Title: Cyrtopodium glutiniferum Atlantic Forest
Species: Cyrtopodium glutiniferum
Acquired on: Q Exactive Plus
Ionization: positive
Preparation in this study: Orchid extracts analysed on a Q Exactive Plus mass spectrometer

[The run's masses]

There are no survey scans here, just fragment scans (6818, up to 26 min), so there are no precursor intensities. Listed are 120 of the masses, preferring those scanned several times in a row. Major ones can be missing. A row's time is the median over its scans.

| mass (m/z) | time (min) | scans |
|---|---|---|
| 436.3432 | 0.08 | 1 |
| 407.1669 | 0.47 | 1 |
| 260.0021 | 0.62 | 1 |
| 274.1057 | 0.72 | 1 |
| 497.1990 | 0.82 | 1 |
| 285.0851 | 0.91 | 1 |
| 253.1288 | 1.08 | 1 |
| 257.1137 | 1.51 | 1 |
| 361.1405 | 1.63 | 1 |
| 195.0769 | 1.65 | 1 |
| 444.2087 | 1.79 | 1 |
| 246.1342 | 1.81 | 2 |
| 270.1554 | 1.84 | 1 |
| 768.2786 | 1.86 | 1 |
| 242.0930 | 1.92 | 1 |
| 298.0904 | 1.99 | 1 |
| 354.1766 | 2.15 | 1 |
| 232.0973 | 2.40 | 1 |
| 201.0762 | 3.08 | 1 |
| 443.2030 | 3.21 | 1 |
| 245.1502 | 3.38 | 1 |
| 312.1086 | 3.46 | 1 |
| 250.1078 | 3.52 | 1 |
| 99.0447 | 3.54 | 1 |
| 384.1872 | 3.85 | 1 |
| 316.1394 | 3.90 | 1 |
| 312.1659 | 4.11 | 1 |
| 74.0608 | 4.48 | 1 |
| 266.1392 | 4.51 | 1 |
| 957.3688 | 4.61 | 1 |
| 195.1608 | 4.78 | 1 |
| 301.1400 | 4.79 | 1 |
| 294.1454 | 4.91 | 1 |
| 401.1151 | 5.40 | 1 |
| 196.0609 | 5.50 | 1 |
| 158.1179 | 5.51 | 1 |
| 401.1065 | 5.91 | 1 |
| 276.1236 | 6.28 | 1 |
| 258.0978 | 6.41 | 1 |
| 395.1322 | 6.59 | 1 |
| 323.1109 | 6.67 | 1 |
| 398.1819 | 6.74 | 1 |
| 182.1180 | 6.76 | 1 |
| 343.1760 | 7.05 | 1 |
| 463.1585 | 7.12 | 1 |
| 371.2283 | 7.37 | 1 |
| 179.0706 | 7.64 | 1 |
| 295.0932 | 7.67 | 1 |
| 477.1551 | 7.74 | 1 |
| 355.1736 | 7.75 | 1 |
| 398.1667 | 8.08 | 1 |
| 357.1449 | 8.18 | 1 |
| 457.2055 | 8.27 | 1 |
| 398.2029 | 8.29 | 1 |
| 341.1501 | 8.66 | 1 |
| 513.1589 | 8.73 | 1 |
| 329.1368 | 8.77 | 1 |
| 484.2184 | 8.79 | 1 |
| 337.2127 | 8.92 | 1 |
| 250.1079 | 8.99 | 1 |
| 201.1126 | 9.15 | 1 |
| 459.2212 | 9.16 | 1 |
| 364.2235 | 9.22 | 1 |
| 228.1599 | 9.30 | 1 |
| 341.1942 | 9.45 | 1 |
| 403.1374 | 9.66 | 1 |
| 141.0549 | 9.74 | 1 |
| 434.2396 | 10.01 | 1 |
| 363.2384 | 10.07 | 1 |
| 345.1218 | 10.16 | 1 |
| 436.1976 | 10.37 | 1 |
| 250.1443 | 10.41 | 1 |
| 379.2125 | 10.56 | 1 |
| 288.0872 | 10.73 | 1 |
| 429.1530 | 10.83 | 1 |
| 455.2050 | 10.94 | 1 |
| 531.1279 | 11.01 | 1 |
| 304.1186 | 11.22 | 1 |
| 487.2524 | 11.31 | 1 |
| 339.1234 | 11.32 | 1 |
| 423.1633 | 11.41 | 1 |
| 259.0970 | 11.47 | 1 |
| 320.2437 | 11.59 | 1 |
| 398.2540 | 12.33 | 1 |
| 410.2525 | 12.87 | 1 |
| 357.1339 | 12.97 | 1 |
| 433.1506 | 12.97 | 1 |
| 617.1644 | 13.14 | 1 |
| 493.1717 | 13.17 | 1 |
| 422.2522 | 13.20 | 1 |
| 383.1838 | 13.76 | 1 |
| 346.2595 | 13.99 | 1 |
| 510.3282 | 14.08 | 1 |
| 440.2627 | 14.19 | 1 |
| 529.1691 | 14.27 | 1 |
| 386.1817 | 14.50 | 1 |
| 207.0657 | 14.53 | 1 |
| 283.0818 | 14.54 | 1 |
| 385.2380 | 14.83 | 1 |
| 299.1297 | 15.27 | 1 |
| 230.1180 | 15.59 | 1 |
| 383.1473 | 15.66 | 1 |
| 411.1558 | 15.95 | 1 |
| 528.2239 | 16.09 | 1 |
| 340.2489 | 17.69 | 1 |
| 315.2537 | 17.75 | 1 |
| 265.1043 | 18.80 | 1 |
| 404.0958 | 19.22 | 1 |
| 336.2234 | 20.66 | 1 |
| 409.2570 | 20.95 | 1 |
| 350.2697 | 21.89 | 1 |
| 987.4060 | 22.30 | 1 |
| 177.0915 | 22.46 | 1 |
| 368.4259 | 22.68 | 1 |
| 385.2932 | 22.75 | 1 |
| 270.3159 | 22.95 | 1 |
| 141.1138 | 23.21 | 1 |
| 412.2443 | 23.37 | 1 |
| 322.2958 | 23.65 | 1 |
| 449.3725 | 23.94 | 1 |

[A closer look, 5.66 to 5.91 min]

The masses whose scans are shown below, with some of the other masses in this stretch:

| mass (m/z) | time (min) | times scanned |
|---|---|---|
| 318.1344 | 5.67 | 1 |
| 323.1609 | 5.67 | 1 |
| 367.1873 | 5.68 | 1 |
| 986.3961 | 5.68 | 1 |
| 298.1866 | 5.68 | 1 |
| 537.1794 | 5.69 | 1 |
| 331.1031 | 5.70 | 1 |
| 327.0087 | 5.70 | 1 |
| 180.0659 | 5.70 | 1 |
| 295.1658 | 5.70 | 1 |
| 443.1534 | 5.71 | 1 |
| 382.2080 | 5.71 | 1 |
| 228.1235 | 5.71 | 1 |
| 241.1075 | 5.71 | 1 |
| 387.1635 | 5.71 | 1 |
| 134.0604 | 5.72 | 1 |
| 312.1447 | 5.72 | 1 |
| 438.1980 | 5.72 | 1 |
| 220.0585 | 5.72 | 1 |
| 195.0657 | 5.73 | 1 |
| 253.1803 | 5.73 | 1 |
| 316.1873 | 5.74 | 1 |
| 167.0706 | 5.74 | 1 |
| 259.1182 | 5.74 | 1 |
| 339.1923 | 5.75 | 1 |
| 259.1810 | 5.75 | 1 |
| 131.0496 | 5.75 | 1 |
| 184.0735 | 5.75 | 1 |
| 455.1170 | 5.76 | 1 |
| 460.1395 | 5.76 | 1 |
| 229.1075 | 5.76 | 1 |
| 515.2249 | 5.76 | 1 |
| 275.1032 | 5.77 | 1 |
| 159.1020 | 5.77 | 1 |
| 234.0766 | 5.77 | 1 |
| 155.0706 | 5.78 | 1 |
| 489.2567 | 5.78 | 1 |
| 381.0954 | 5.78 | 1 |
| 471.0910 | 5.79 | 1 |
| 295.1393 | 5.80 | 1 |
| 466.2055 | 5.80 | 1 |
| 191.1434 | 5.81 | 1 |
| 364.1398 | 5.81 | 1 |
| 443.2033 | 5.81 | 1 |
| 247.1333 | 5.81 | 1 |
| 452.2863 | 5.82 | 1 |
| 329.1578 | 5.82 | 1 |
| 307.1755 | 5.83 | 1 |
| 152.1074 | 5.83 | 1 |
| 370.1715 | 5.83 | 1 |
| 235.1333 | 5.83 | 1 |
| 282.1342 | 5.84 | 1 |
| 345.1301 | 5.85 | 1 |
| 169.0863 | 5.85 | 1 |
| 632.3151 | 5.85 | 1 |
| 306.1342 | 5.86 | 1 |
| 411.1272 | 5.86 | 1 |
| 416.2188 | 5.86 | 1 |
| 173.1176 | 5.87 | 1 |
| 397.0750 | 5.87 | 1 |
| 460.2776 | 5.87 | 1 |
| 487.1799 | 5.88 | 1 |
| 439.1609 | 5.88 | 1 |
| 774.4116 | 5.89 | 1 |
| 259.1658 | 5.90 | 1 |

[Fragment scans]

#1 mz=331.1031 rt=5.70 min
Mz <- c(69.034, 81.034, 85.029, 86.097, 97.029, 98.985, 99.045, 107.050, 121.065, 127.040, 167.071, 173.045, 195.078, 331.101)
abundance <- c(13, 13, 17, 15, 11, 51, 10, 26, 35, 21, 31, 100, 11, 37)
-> Small ions: 127.040 C6H7O3+, 121.065 C8H9O+, 107.050 C7H7O+, 99.045 C5H7O2+, 97.029 C5H5O2+, 86.097 C5H12N+, 85.029 C4H5O2+, 81.034 C5H5O+. No confident formula. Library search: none.

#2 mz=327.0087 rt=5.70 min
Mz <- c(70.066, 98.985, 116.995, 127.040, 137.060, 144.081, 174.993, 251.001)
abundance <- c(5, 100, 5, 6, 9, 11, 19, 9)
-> Tentative composition C9H19Cl3O4P+.

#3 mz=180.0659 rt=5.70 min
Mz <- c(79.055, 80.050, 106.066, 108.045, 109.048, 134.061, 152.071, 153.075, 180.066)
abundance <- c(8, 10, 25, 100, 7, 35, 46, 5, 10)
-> The ion is C9H10NO3+. (p = 1.00).
Assigned peaks: 180.066 = C9H10NO3+ precursor; 152.071 = C8H10NO2+ (loss of CO); 134.061 = C8H8NO+ (loss of CH2O2); 108.045 = C6H6NO+ (loss of C3H4O2); 106.066 = C7H8N+ (loss of C2H2O3); 80.050 = C5H6N+ (loss of C4H4O3); 79.055 = C6H7+ (loss of C3H3NO3)

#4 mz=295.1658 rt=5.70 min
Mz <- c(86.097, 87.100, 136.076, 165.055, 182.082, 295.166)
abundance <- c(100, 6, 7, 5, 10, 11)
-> [M+H]+ of C15H22N2O4; probably H-Leu-Tyr-OH, CC(C)CC(N)C(=O)NC(Cc1ccc(O)cc1)C(=O)O or a near isomer. (p = 0.89). Class: Carboxylic acids and derivatives.
Assigned peaks: 295.166 = C15H23N2O4+ precursor; 182.082 = C9H12NO3+ (loss of C6H11NO); 165.055 = C9H9O3+ (loss of C6H14N2O); 136.076 = C8H10NO+ (loss of C7H13NO3); 86.097 = C5H12N+
Candidates for C15H22N2O4 [M+H]+, with the chance of each: 0.36 H-Leu-Tyr-OH, CC(C)CC(N)C(=O)NC(Cc1ccc(O)cc1)C(=O)O; 0.11 Ile-Tyr, CCC(C)C(N)C(=O)NC(Cc1ccc(O)cc1)C(=O)O; 0.53 other

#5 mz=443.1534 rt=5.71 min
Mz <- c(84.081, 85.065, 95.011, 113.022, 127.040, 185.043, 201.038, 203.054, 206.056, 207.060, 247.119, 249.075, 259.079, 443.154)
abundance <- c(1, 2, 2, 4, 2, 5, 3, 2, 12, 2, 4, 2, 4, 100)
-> Small ions: 127.040 C6H7O3+, 85.065 C5H9O+, 84.081 C5H10N+. No confident formula. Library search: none.

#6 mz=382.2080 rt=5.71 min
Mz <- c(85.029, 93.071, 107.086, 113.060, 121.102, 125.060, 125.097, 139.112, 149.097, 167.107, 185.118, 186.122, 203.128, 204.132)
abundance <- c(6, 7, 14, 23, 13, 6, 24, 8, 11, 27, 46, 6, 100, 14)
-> C16H32NO9+; most likely C16H28O9 as [M+NH4]+. No structure assigned. (p = 0.98).
Assigned peaks: 203.128 = C10H19O4+ (loss of C6H13NO5); 185.118 = C10H17O3+ (loss of C6H15NO6); 167.107 = C10H15O2+; 149.097 = C10H13O+; 139.112 = C9H15O+; 125.097 = C8H13O+; 125.060 = C7H9O2+; 121.102 = C9H13+; 113.060 = C6H9O2+; 107.086 = C8H11+; 93.071 = C7H9+; 85.029 = C4H5O2+

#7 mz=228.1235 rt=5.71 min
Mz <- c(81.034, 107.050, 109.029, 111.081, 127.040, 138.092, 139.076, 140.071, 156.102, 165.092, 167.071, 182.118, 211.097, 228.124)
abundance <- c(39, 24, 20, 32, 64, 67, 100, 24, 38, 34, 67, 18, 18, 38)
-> The ion is C11H18NO4+. (p = 0.99).
Assigned peaks: 228.124 = C11H18NO4+ precursor; 211.097 = C11H15O4+ (loss of NH3); 182.118 = C10H16NO2+ (loss of CH2O2); 167.071 = C9H11O3+ (loss of C2H7NO); 165.092 = C10H13O2+ (loss of CH5NO2); 156.102 = C8H14NO2+ (loss of C3H4O2); 140.071 = C7H10NO2+ (loss of C4H8O2); 139.076 = C8H11O2+ (loss of C3H7NO2); 138.092 = C8H12NO+ (loss of C3H6O3); 127.040 = C6H7O3+ (loss of C5H11NO); 111.081 = C7H11O+ (loss of C4H7NO3); 109.029 = C6H5O2+ (loss of C5H13NO2); 107.050 = C7H7O+ (loss of C4H11NO3); 81.034 = C5H5O+ (loss of C6H13NO3)

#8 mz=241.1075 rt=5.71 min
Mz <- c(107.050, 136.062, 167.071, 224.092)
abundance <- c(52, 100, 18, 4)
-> The ion is C12H17O5+. A better scan would help confirm this. Much of the strong signal is not assigned to this ion.

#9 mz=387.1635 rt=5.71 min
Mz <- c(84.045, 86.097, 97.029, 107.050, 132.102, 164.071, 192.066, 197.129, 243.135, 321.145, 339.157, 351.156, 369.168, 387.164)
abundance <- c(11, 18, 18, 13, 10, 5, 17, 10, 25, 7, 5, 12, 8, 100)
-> Appears at about the same time as scan 6, and the two masses fit one molecule, C16H28O9, as [M+NH4]+ there and [M+Na]+ here. Going by this scan only: Small ions: 132.102 C6H14NO2+, 107.050 C7H7O+, 97.029 C5H5O2+, 86.097 C5H12N+, 84.045 C4H6NO+. No confident formula. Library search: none.

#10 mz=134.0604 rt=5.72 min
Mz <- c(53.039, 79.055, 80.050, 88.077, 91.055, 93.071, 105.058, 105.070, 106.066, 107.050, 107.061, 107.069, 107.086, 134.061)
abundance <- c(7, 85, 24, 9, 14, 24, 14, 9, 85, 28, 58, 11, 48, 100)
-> The ion is C8H8NO+. (p = 0.93).
Assigned peaks: 134.061 = C8H8NO+ precursor; 107.050 = C7H7O+ (loss of HCN); 106.066 = C7H8N+ (loss of CO); 105.058 = C7H7N+•; 91.055 = C7H7+ (loss of HNCO); 80.050 = C5H6N+ (loss of C3H2O); 79.055 = C6H7+ (loss of C2HNO); 53.039 = C4H5+ (loss of C4H3NO)
Candidates for C8H9NO2 [M+H-H2O]+, with the chance of each: 0.07 Acetaminophen, CC(=O)Nc1ccc(O)cc1; 0.07 1,2,3,6-Tetrahydrophthalimide, O=C1NC(=O)C2CC=CCC12; 0.07 3-Methoxybenzamide, COc1cccc(C(N)=O)c1; 0.05 4-Methoxybenzamide, COc1ccc(C(N)=O)cc1; 0.74 other

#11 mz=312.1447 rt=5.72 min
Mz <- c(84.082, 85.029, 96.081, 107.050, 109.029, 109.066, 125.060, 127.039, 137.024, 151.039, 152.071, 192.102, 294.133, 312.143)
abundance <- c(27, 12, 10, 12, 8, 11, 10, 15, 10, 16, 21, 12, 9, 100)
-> Losses from the precursor: C8H13NO5 to 109.066. Small ions: 151.039 C8H7O3+, 127.039 C6H7O3+, 125.060 C7H9O2+, 109.066 C7H9O+, 109.029 C6H5O2+, 107.050 C7H7O+, 96.081 C6H10N+, 85.029 C4H5O2+, 84.082 C5H10N+. No confident formula. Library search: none.

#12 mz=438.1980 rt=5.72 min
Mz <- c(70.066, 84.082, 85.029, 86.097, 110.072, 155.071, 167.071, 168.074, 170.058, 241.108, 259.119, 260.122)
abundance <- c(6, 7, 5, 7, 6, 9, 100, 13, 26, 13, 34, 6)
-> C18H32NO11+; most likely C18H28O11 as [M+NH4]+. No structure assigned. (p = 0.99).
Assigned peaks: 259.119 = C12H19O6+ (loss of C6H13NO5); 241.108 = C12H17O5+ (loss of C6H15NO6); 170.058 = C8H10O4+•; 167.071 = C9H11O3+; 155.071 = C8H11O3+; 85.029 = C4H5O2+
Candidates for C18H28O11 [M+NH4]+, with the chance of each: 0.12 COc1cc(CO)cc(OC)c1OC(CO)COC1OC(CO)C(O)C(O)C1O (in silico); 0.88 other

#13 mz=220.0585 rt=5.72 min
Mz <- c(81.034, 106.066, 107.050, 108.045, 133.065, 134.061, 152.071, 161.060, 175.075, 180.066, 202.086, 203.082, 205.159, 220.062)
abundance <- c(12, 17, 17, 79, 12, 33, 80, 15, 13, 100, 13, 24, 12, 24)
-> The ion is C9H11NNaO4+. This ion alone may not settle the call. (p = 0.98).
Assigned peaks: 180.066 = C9H10NO3+ (loss of HNaO); 152.071 = C8H10NO2+ (loss of CHNaO2); 134.061 = C8H8NO+ (loss of CH3NaO3); 133.065 = C9H9O+ (loss of H2NNaO3); 108.045 = C6H6NO+ (loss of C3H5NaO3); 107.050 = C7H7O+ (loss of C2H4NNaO3); 106.066 = C7H8N+ (loss of C2H3NaO4); 81.034 = C5H5O+ (loss of C4H6NNaO3)

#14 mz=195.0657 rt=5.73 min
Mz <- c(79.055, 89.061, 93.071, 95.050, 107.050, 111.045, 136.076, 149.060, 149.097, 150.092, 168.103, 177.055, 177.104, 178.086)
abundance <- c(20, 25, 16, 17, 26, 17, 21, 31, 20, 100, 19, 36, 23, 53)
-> C10H11O4+; most likely C10H10O4 as [M+H]+. No structure assigned.

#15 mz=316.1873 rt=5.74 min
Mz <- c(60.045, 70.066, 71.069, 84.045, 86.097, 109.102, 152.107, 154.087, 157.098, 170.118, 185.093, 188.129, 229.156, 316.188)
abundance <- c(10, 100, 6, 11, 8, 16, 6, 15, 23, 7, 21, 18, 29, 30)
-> Tentatively Ser-Pro-Ile, CCC(C)C(NC(=O)C1CCCN1C(=O)C(N)CO)C(=O)O or a related isomer (C14H25N3O5, [M+H]+). (p = 0.50).
Assigned peaks: 316.188 = C14H26N3O5+ precursor; 229.156 = C11H21N2O3+ (loss of C3H5NO2); 188.129 = C9H18NO3+ (loss of C5H8N2O2); 185.093 = C8H13N2O3+ (loss of C6H13NO2); 170.118 = C9H16NO2+ (loss of C5H10N2O3); 157.098 = C7H13N2O2+ (loss of C7H13NO3); 154.087 = C8H12NO2+ (loss of C6H14N2O3); 152.107 = C9H14NO+ (loss of C5H12N2O4); 109.102 = C8H13+; 86.097 = C5H12N+; 84.045 = C4H6NO+; 70.066 = C4H8N+; 60.045 = C2H6NO+

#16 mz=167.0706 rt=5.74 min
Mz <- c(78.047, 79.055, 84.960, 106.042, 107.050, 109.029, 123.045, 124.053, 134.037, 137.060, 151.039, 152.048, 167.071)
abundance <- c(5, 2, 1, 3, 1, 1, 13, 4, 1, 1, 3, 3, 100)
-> The ion is C9H11O3+. (p = 1.00).
Assigned peaks: 167.071 = C9H11O3+ precursor; 152.048 = C8H8O3+•; 151.039 = C8H7O3+ (loss of CH4); 137.060 = C8H9O2+ (loss of CH2O); 124.053 = C7H8O2+•; 123.045 = C7H7O2+ (loss of C2H4O); 109.029 = C6H5O2+ (loss of C3H6O); 107.050 = C7H7O+ (loss of C2H4O2); 106.042 = C7H6O+•; 79.055 = C6H7+ (loss of C3H4O3); 78.047 = C6H6+•
Candidates for C9H12O4 [M+H-H2O]+, with the chance of each: 0.12 COc1cc(CO)cc(OC)c1O; 0.88 other

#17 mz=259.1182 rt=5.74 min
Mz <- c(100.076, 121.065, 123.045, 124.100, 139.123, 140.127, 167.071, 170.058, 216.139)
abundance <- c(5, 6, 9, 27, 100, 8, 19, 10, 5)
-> Tentative composition C12H19O6+. This ion alone may not settle the call. Much of the strong signal is not assigned to this ion.

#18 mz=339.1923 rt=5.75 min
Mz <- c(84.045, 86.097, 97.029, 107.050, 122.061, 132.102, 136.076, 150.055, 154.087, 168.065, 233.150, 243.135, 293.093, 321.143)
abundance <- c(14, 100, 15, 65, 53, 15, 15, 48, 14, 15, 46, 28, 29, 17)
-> Small ions: 154.087 C8H12NO2+, 150.055 C8H8NO2+, 136.076 C8H10NO+, 132.102 C6H14NO2+, 122.061 C7H8NO+, 107.050 C7H7O+, 97.029 C5H5O2+, 86.097 C5H12N+. Ranked ion formulas (unconfirmed): C17H27N2O5+ 0.43. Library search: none.

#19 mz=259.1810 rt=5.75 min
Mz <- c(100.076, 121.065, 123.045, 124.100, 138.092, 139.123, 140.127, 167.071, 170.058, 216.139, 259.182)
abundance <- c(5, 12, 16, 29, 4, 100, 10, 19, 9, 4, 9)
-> Ranked ion formulas (unconfirmed): C16H23N2O+ 0.57. Top candidate: [M+H]+ of C16H22N2O. Assuming C16H23N2O+: peaks explained: 216.139 C14H18NO+, 139.123 C8H15N2+, 138.092 C8H12NO+, 121.065 C8H9O+, 100.076 C5H10NO+. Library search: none.

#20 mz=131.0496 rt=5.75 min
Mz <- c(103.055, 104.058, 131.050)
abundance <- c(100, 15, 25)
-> The ion is C9H7O+. (p = 1.00).
Assigned peaks: 131.050 = C9H7O+ precursor; 103.055 = C8H7+ (loss of CO)

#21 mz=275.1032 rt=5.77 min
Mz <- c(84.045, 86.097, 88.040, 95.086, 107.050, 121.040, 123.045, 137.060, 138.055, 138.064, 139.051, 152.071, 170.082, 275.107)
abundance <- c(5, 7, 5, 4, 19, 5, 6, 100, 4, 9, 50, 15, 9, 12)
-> C14H15N2O4+; most likely C14H14N2O4 as [M+H]+. No structure assigned. (p = 0.94).
Assigned peaks: 275.107 = C14H15N2O4+ precursor; 170.082 = C8H12NO3+ (loss of C6H3NO); 152.071 = C8H10NO2+ (loss of C6H5NO2); 139.051 = C6H7N2O2+ (loss of C8H8O2); 138.055 = C7H8NO2+ (loss of C7H7NO2); 137.060 = C8H9O2+ (loss of C6H6N2O2); 123.045 = C7H7O2+ (loss of C7H8N2O2); 121.040 = C6H5N2O+ (loss of C8H10O3); 107.050 = C7H7O+ (loss of C7H8N2O3); 95.086 = C7H11+ (loss of C7H4N2O4); 88.040 = C3H6NO2+ (loss of C11H9NO2); 84.045 = C4H6NO+ (loss of C10H9NO3)

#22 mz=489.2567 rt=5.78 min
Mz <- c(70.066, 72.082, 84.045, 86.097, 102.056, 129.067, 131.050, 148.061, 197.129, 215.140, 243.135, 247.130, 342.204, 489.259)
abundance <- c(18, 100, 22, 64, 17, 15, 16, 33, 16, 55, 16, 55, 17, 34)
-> C21H37N4O9+; most likely C21H36N4O9 as [M+H]+. No structure assigned. (p = 0.98). Class: Polypeptides.
Assigned peaks: 489.259 = C21H37N4O9+ precursor; 342.204 = C16H28N3O5+ (loss of C5H9NO4); 247.130 = C10H19N2O5+; 243.135 = C11H19N2O4+; 215.140 = C10H19N2O3+; 197.129 = C10H17N2O2+; 148.061 = C5H10NO4+; 131.050 = C9H7O+; 129.067 = C5H9N2O2+; 102.056 = C4H8NO2+; 86.097 = C5H12N+; 84.045 = C4H6NO+; 72.082 = C4H10N+; 70.066 = C4H8N+
Candidates for C21H36N4O9 [M+H]+, with the chance of each: 0.06 CC(C)CC(NC(=O)C(N)CCC(=O)O)C(=O)NC(C(=O)NC(CCC(=O)O)C(=O)O)C(C)C (in silico); 0.04 CCC(C)C(NC(=O)C(N)CCC(=O)O)C(=O)NC(C(=O)NC(CCC(=O)O)C(=O)O)C(C)C (in silico); 0.90 other

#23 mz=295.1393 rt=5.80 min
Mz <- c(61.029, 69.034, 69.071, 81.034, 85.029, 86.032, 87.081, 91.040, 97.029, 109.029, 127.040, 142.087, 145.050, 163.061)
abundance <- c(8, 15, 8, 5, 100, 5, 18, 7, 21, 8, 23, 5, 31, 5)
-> C12H23O8+; most likely C12H22O8 as [M+H]+. No structure assigned. (p = 0.97).
Assigned peaks: 163.061 = C6H11O5+ (loss of C6H12O3); 145.050 = C6H9O4+ (loss of C6H14O4); 127.040 = C6H7O3+; 109.029 = C6H5O2+; 97.029 = C5H5O2+; 91.040 = C3H7O3+; 87.081 = C5H11O+; 85.029 = C4H5O2+; 81.034 = C5H5O+; 69.071 = C5H9+; 69.034 = C4H5O+; 61.029 = C2H5O2+

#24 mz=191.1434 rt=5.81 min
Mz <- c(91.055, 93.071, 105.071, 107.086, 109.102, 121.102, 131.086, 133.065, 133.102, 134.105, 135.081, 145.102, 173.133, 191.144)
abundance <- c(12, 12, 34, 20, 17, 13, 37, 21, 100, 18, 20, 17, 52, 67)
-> The ion is C13H19O+. (p = 1.00).
Assigned peaks: 191.144 = C13H19O+ precursor; 173.133 = C13H17+ (loss of H2O); 145.102 = C11H13+ (loss of C2H6O); 135.081 = C9H11O+ (loss of C4H8); 133.102 = C10H13+ (loss of C3H6O); 133.065 = C9H9O+ (loss of C4H10); 131.086 = C10H11+ (loss of C3H8O); 121.102 = C9H13+ (loss of C4H6O); 109.102 = C8H13+ (loss of C5H6O); 107.086 = C8H11+ (loss of C5H8O); 105.071 = C8H9+ (loss of C5H10O); 93.071 = C7H9+ (loss of C6H10O); 91.055 = C7H7+ (loss of C6H12O)

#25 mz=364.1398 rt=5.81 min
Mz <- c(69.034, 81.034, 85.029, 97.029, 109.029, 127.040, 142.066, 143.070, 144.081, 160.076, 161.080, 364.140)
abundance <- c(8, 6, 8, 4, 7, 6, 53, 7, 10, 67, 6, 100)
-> C18H22NO7+; most likely C18H21NO7 as [M+H]+. No structure assigned. (p = 0.97). Class: Quinolines and derivatives.
Assigned peaks: 364.140 = C18H22NO7+ precursor; 160.076 = C10H10NO+; 144.081 = C10H10N+; 142.066 = C10H8N+; 127.040 = C6H7O3+; 109.029 = C6H5O2+; 97.029 = C5H5O2+; 85.029 = C4H5O2+; 81.034 = C5H5O+; 69.034 = C4H5O+
Candidates for C18H21NO7 [M+H]+, with the chance of each: 0.08 CC(=O)OCC1OC(OCc2cnc3ccccc3c2)C(O)C(O)C1O (in silico); 0.03 CC(=O)OCC1OC(OCc2ccc3cccnc3c2)C(O)C(O)C1O (in silico); 0.89 other

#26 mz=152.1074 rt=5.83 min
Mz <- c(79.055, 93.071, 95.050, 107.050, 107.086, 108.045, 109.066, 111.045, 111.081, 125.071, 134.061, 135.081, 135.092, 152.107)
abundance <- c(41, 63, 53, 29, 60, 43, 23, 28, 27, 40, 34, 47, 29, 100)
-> The ion is C9H14NO+. (p = 0.98).
Assigned peaks: 152.107 = C9H14NO+ precursor; 135.081 = C9H11O+ (loss of NH3); 111.081 = C7H11O+ (loss of C2H3N); 109.066 = C7H9O+ (loss of C2H5N); 108.045 = C6H6NO+ (loss of C3H8); 107.086 = C8H11+ (loss of CH3NO); 107.050 = C7H7O+ (loss of C2H7N); 95.050 = C6H7O+ (loss of C3H7N); 93.071 = C7H9+ (loss of C2H5NO); 79.055 = C6H7+ (loss of C3H7NO)

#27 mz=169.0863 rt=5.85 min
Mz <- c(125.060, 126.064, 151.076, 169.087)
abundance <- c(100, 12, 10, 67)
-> C9H13O3+; most likely C9H12O3 as [M+H]+. No structure assigned. (p = 0.94).
Assigned peaks: 169.087 = C9H13O3+ precursor; 151.076 = C9H11O2+ (loss of H2O); 125.060 = C7H9O2+ (loss of C2H4O)
Candidates for C9H12O3 [M+H]+, with the chance of each: 0.28 2-(4-methoxyphenoxy)ethanol, COc1ccc(OCCO)cc1; 0.72 other

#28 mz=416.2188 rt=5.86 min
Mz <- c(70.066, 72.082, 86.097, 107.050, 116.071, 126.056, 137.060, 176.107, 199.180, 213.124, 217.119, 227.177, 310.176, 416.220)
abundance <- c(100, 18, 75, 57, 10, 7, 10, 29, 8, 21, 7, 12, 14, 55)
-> C22H30N3O5+; most likely C22H29N3O5 as [M+H]+. No structure assigned. (p = 0.94). Class: Carboxylic acids and derivatives.
Assigned peaks: 416.220 = C22H30N3O5+ precursor; 227.177 = C12H23N2O2+ (loss of C10H7NO3); 217.119 = C9H17N2O4+ (loss of C13H13NO); 213.124 = C10H17N2O3+; 176.107 = C11H14NO+; 137.060 = C8H9O2+; 126.056 = C6H8NO2+; 116.071 = C5H10NO2+; 107.050 = C7H7O+; 86.097 = C5H12N+; 72.082 = C4H10N+; 70.066 = C4H8N+

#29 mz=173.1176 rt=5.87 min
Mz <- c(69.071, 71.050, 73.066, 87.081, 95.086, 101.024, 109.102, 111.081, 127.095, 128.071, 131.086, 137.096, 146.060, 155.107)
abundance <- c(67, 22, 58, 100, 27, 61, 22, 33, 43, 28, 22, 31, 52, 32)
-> The ion is C9H17O3+. (p = 0.90).
Assigned peaks: 155.107 = C9H15O2+ (loss of H2O); 137.096 = C9H13O+ (loss of 2 H2O); 111.081 = C7H11O+ (loss of C2H6O2); 109.102 = C8H13+ (loss of CH2O2 + H2O); 101.024 = C4H5O3+ (loss of C5H12); 95.086 = C7H11+ (loss of C2H6O3); 87.081 = C5H11O+ (loss of C4H6O2); 73.066 = C4H9O+ (loss of C5H8O2); 71.050 = C4H7O+ (loss of C5H10O2); 69.071 = C5H9+ (loss of C4H8O3)

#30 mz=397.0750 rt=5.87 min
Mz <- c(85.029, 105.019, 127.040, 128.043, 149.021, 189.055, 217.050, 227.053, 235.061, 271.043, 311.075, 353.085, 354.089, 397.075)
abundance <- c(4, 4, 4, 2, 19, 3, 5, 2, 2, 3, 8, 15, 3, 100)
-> C15H18NaO11+; most likely C15H18O11 as [M+Na]+. No structure assigned. (p = 0.99). Class: Organooxygen compounds.
Assigned peaks: 397.075 = C15H18NaO11+ precursor; 353.085 = C14H18NaO9+ (loss of CO2); 311.075 = C12H16NaO8+ (loss of C3H2O3); 271.043 = C9H12NaO8+ (loss of C6H6O3); 235.061 = C12H11O5+ (loss of C3H7NaO6); 227.053 = C8H12NaO6+ (loss of C7H6O5); 217.050 = C12H9O4+; 189.055 = C11H9O3+; 149.021 = C6H6NaO3+; 127.040 = C6H7O3+; 105.019 = C3H5O4+; 85.029 = C4H5O2+
Candidates for C15H18O11 [M+Na]+, with the chance of each: 0.10 Cc1occc(=O)c1OC1OC(COC(=O)CC(=O)O)C(O)C(O)C1O (in silico); 0.90 other

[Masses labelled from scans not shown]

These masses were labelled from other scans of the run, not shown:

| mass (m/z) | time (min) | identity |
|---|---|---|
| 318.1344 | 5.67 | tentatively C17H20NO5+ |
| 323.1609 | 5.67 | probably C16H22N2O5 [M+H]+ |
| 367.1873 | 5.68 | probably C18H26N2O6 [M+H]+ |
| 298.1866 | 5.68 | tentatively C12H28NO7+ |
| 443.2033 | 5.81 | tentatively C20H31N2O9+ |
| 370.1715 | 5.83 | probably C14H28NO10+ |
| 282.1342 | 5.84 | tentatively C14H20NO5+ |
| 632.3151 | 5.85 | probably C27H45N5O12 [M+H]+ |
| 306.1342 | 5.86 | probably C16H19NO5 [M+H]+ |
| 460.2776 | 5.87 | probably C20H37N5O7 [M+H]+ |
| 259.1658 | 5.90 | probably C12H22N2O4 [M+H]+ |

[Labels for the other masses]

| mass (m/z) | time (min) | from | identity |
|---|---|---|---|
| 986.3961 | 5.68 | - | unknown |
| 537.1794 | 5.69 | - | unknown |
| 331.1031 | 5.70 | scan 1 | unknown |
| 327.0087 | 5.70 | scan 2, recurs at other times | tentatively C9H19Cl3O4P+ (perhaps background, or a peak's tail) |
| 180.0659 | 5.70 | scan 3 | C9H10NO3+ |
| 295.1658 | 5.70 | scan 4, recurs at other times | likely H-Leu-Tyr-OH or an isomer, C15H22N2O4 [M+H]+ (perhaps background, or a peak's tail) |
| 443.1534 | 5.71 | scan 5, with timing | probably [M+Na]+ of the molecule that gives 438.1980 (C18H28O11) |
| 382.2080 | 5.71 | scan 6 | probably C16H28O9 [M+NH4]+ |
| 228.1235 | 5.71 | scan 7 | C11H18NO4+ |
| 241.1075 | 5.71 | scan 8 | probably C12H17O5+ (the spectrum may be mixed) |
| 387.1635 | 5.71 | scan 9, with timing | probably [M+Na]+ of the molecule that gives 382.2080 (C16H28O9) |
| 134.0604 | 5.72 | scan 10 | C8H8NO+ |
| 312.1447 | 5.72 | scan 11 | unknown |
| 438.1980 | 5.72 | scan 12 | probably C18H28O11 [M+NH4]+ |
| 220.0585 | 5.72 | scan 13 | probably C9H11NNaO4+ |
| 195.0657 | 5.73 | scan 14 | probably C10H10O4 [M+H]+ |
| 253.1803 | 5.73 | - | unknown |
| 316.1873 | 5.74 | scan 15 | tentatively Ser-Pro-Ile or an isomer, C14H25N3O5 [M+H]+ |
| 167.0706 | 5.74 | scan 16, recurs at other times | C9H11O3+ (perhaps background, or a peak's tail) |
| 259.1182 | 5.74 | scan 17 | tentatively C12H19O6+ (the spectrum may be mixed) |
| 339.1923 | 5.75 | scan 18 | unknown |
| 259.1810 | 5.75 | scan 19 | unknown |
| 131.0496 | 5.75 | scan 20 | C9H7O+ |
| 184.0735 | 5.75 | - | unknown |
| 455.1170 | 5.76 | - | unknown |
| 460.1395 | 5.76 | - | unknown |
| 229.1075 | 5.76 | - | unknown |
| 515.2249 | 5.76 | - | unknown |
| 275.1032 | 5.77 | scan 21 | probably C14H14N2O4 [M+H]+ |
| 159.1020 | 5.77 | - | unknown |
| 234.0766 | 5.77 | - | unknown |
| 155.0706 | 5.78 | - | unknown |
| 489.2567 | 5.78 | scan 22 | probably C21H36N4O9 [M+H]+ |
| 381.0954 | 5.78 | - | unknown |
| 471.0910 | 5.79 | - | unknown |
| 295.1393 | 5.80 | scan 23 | probably C12H22O8 [M+H]+ |
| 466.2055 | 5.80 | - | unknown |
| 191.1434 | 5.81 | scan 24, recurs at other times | C13H19O+ (perhaps background, or a peak's tail) |
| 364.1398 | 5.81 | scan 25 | probably C18H21NO7 [M+H]+ |
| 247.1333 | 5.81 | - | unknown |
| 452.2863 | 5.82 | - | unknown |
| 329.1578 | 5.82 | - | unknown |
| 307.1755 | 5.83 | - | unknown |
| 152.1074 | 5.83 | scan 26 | C9H14NO+ |
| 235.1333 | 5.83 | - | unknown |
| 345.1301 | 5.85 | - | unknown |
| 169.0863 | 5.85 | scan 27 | probably C9H12O3 [M+H]+ |
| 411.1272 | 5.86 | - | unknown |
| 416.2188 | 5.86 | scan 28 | probably C22H29N3O5 [M+H]+ |
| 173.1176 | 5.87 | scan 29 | C9H17O3+ |
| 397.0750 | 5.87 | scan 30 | probably C15H18O11 [M+Na]+ |
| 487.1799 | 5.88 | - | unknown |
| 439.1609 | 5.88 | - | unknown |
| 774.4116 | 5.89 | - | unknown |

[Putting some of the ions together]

- At 5.71 min, 2 masses probably come from one molecule, C16H28O9: 382.2080 [M+NH4]+ and 387.1635 [M+Na]+.
- At 5.72 min, 2 masses probably come from one molecule, C18H28O11: 438.1980 [M+NH4]+ and 443.1534 [M+Na]+.